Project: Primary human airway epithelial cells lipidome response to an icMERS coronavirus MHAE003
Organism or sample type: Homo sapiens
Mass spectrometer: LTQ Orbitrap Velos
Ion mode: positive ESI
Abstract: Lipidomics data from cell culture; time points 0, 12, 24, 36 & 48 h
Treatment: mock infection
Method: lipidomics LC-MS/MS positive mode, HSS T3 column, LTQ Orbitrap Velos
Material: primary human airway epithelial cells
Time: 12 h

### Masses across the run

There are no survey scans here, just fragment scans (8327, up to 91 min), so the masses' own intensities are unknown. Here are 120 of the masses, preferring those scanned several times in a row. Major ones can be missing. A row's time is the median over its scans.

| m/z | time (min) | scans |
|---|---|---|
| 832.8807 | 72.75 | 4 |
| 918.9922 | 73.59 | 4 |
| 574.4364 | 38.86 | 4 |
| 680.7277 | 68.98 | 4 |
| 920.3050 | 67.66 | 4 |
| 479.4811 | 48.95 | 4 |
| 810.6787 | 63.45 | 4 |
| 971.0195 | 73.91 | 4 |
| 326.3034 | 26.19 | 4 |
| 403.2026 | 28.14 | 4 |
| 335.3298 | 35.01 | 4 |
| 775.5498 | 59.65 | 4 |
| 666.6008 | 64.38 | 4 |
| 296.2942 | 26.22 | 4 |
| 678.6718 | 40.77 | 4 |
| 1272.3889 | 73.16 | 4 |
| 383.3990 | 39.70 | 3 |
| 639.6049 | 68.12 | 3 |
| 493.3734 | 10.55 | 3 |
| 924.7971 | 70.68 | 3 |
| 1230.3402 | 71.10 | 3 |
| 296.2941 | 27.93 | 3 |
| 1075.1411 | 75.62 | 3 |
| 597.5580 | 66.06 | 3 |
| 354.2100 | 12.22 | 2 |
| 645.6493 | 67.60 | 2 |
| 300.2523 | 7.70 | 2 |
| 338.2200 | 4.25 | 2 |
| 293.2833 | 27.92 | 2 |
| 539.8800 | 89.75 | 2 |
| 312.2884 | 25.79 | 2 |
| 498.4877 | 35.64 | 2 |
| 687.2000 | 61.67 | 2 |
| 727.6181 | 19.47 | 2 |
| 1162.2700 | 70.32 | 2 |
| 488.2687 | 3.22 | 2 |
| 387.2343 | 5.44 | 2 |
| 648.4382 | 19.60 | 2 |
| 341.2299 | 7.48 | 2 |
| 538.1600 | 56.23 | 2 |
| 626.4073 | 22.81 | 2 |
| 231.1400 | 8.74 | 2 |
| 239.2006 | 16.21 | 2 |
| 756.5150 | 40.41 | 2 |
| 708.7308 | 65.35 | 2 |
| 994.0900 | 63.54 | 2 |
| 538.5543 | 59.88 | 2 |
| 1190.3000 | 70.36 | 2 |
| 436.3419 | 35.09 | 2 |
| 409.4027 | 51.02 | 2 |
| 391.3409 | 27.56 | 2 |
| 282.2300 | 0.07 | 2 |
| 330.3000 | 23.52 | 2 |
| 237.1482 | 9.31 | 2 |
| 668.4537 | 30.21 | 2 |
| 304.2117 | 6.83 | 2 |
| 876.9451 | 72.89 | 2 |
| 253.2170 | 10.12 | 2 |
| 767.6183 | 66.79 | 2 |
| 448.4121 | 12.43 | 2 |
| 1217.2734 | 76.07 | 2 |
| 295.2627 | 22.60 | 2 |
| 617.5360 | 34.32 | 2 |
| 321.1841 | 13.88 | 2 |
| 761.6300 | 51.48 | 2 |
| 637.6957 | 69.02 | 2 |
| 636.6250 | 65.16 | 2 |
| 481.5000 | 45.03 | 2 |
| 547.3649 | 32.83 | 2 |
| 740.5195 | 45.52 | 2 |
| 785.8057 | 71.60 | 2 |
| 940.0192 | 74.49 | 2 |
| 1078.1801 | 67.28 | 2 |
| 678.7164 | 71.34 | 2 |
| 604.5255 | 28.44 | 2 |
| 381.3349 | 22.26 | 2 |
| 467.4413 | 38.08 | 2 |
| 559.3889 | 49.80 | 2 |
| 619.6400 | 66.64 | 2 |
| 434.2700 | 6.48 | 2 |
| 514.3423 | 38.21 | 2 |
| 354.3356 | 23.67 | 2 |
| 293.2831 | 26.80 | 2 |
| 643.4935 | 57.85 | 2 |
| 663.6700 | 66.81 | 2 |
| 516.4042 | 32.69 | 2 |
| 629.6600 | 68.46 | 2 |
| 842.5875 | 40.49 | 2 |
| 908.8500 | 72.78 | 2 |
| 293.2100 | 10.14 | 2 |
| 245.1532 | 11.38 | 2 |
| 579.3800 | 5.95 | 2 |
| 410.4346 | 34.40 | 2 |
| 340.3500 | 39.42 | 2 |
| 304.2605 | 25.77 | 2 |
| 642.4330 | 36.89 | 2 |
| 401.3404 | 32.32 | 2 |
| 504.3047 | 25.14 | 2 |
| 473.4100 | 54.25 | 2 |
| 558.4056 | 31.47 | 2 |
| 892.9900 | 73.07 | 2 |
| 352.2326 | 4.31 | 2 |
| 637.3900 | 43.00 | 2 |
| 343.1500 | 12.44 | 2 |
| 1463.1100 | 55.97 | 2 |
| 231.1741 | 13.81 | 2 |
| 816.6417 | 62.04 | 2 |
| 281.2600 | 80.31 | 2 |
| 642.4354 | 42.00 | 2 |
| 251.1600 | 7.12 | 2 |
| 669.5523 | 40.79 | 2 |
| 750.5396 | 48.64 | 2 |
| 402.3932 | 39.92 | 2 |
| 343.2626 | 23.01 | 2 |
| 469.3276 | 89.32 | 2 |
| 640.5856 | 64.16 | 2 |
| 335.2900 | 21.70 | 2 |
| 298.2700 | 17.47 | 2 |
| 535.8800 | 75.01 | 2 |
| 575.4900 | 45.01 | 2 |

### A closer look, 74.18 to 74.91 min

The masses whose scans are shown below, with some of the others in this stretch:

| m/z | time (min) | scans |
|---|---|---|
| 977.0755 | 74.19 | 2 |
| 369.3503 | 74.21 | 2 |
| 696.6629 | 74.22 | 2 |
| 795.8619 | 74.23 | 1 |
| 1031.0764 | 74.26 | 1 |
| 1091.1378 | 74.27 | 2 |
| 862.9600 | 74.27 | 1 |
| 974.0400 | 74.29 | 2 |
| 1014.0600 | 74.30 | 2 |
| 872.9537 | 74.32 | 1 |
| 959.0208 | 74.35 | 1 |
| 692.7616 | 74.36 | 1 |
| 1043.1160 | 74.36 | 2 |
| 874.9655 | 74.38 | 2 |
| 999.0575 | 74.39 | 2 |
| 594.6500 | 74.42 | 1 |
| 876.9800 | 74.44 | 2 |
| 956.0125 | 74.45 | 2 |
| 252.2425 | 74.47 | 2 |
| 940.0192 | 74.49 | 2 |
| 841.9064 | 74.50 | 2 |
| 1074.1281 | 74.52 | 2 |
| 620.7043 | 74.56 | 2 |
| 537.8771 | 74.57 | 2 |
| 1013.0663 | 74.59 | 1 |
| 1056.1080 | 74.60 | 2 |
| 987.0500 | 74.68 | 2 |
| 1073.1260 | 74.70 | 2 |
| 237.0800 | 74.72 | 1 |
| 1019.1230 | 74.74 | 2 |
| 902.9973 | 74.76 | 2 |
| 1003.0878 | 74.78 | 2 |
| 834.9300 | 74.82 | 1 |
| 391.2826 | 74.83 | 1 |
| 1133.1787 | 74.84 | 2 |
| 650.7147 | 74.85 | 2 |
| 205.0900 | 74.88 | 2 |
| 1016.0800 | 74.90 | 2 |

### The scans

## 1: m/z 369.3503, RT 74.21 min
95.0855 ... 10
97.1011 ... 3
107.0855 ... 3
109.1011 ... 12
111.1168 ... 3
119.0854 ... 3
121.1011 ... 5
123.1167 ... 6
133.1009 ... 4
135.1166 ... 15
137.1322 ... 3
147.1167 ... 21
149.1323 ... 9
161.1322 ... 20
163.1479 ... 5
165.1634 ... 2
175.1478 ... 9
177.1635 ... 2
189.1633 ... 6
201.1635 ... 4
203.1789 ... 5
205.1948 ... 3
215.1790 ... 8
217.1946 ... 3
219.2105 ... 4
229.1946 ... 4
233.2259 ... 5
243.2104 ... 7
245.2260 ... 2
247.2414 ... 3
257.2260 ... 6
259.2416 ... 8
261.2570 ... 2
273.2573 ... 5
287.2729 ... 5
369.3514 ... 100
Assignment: Fragments: 161.1322 C12H17+, 147.1167 C11H15+. Ion formula C27H45+; adduct and structure open. Estimated probability 1.00. Class: Steroids and steroid derivatives.

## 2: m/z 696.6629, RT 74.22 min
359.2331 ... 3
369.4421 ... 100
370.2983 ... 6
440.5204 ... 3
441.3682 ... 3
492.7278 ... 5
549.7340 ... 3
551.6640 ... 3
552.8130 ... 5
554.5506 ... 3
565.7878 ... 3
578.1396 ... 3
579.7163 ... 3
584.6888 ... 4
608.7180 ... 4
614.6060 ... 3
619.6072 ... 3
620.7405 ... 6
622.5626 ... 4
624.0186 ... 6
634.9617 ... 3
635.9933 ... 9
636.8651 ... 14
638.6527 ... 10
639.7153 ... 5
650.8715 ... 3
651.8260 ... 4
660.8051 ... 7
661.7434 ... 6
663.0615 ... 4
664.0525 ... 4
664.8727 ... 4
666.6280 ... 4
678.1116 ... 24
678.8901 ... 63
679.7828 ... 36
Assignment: Likely inorganic or metal-containing ion. Estimated probability 0.65.

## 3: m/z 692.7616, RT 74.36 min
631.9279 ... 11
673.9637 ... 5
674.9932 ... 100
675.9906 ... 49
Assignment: Likely inorganic or metal-containing ion. This scan alone may not settle the call. Estimated probability 0.78.

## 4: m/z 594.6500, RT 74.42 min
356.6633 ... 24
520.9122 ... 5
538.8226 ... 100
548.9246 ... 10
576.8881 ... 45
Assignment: Likely inorganic or metal-containing ion. Estimated probability 0.80.

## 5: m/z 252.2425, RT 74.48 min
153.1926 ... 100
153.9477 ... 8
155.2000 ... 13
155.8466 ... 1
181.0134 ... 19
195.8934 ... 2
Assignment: Ion formula C15H30N3+; adduct and structure open. This scan alone may not settle the call. Much of the strong signal is not assigned to this ion.

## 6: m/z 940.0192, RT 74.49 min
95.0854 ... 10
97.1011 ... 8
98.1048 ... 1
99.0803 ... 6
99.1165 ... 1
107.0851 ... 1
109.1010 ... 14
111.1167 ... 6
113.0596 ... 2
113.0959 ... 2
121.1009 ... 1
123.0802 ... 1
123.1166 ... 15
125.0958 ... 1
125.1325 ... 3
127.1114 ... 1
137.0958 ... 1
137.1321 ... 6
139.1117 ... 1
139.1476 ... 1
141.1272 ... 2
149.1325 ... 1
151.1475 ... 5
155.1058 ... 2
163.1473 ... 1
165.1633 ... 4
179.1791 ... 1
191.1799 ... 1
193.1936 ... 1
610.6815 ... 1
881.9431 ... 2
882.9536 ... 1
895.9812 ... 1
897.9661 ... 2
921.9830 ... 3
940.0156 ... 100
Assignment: Fragments with one fitting formula: 137.1321 C10H17+, 123.1166 C9H15+, 109.1010 C8H13+, 97.1011 C7H13+, 95.0854 C7H11+. No confident formula. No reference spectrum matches.

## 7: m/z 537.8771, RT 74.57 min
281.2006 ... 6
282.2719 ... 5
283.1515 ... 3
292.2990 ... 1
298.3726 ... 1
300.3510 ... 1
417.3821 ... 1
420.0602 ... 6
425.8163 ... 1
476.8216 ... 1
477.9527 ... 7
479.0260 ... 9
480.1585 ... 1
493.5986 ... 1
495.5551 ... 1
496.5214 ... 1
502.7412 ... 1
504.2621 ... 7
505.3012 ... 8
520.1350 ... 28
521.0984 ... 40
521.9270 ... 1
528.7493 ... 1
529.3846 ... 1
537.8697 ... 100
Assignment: Likely inorganic or metal-containing ion. This scan alone may not settle the call. Estimated probability 0.78.

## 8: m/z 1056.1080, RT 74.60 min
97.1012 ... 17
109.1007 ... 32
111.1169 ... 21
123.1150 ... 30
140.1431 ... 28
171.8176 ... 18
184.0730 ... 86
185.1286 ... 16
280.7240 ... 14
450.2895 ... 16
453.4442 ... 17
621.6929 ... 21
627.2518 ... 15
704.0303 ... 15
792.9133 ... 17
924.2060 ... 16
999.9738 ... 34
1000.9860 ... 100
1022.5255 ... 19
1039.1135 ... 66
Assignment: Fragments with one fitting formula: 140.1431 C9H18N+, 111.1169 C8H15+, 109.1007 C8H13+, 97.1012 C7H13+. No confident formula. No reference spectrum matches.

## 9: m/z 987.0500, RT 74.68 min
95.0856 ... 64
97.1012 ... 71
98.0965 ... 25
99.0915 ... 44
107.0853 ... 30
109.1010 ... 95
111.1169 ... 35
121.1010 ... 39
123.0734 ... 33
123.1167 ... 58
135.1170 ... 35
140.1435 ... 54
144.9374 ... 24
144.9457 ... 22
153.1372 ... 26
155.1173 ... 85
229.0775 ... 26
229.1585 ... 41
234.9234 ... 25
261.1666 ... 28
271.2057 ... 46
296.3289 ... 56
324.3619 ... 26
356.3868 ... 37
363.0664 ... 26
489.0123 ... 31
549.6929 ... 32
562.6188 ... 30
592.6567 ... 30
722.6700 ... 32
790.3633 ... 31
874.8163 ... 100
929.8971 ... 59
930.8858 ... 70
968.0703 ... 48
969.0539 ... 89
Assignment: Fragments with one fitting formula: 140.1435 C9H18N+, 123.1167 C9H15+, 109.1010 C8H13+, 97.1012 C7H13+, 95.0856 C7H11+. No confident formula. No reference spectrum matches.

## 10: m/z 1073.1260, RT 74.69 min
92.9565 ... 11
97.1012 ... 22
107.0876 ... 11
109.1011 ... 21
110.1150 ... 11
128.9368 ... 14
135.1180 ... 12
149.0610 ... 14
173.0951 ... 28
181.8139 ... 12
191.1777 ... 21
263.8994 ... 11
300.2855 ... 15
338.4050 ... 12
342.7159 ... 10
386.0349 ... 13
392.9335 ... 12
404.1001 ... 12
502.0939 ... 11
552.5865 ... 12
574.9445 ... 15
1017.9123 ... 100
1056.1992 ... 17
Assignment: Fragments with one fitting formula: 109.1011 C8H13+, 97.1012 C7H13+. No confident formula. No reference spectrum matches.

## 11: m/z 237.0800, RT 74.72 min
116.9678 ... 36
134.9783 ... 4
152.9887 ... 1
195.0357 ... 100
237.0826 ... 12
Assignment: Likely inorganic or metal-containing ion. Estimated probability 0.93.

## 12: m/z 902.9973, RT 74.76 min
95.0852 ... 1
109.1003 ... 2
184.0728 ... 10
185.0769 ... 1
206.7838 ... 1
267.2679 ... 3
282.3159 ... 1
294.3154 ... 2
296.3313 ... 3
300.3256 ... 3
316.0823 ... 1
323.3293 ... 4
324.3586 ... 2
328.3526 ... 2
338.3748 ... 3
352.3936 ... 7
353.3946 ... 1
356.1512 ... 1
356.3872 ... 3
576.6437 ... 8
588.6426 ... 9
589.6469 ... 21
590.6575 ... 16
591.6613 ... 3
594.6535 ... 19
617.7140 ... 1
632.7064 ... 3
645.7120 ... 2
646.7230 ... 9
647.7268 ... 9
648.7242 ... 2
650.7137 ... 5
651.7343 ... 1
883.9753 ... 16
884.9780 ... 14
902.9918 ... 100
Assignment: Fragments with one fitting formula: 109.1003 C8H13+, 95.0852 C7H11+. No confident formula. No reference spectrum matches.

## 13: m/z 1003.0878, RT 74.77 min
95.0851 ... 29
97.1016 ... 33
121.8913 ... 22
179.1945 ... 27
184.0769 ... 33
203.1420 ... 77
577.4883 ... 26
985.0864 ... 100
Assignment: Fragments with one fitting formula: 97.1016 C7H13+, 95.0851 C7H11+. No confident formula. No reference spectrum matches.

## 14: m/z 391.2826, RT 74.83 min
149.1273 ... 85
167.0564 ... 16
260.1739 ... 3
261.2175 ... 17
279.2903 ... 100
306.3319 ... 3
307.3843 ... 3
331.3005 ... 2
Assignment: Ion formula probably C24H39O4+. This scan alone may not settle the call. Much of the strong signal is not assigned to this ion.

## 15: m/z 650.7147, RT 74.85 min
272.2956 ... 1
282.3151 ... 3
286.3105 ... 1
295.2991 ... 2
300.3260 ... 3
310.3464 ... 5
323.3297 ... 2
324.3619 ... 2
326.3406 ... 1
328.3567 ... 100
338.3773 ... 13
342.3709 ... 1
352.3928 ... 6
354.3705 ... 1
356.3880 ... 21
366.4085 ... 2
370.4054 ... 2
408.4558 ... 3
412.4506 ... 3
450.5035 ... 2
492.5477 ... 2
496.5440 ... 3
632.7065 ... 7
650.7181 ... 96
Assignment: Ion formula probably C44H92NO+. Estimated probability 0.68.

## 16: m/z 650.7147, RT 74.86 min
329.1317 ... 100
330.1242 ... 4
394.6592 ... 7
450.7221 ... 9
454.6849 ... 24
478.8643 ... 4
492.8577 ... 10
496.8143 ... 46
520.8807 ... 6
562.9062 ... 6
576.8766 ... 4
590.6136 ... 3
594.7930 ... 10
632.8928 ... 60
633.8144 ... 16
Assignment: Likely inorganic or metal-containing ion. Estimated probability 0.65.

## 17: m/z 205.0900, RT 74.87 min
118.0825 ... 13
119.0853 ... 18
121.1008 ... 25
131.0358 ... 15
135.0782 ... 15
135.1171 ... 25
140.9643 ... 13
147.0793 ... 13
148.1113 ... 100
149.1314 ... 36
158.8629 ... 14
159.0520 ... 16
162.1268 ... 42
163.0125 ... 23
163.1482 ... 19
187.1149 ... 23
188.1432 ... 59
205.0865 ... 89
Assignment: No confident formula. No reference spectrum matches.

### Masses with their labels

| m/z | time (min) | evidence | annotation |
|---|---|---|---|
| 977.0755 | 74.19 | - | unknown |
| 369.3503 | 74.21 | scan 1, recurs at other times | C27H45+ (perhaps background, or a peak's tail) |
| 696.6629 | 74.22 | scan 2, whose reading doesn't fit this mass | unknown |
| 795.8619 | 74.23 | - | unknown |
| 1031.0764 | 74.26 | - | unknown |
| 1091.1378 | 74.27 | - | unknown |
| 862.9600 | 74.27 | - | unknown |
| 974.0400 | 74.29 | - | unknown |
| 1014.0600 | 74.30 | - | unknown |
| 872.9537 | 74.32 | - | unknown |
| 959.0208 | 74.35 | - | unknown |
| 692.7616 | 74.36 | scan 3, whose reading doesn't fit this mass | unknown |
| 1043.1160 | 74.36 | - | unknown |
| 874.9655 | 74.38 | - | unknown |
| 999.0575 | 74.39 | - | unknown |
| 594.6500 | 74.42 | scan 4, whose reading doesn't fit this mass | unknown |
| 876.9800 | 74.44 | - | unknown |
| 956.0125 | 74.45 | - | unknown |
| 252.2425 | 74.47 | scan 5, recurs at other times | probably C15H30N3+ (the spectrum may be mixed) (perhaps background, or a peak's tail) |
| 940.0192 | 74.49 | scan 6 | unknown |
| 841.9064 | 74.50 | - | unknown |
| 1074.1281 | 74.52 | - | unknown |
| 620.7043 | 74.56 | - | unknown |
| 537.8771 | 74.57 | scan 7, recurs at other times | probably an inorganic or metal-containing ion (perhaps background, or a peak's tail) |
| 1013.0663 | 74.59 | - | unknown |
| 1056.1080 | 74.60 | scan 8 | unknown |
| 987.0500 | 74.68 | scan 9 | unknown |
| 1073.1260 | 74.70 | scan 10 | unknown |
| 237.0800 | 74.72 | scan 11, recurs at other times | probably an inorganic or metal-containing ion (perhaps background, or a peak's tail) |
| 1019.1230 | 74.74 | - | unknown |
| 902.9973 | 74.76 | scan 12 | unknown |
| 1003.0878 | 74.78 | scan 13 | unknown |
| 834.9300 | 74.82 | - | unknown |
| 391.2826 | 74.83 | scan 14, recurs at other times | tentatively C24H39O4+ (the spectrum may be mixed) (perhaps background, or a peak's tail) |
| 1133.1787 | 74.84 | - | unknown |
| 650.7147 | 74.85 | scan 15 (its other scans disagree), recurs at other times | tentatively C44H92NO+ (perhaps background, or a peak's tail) |
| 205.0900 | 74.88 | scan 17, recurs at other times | unknown (perhaps background, or a peak's tail) |
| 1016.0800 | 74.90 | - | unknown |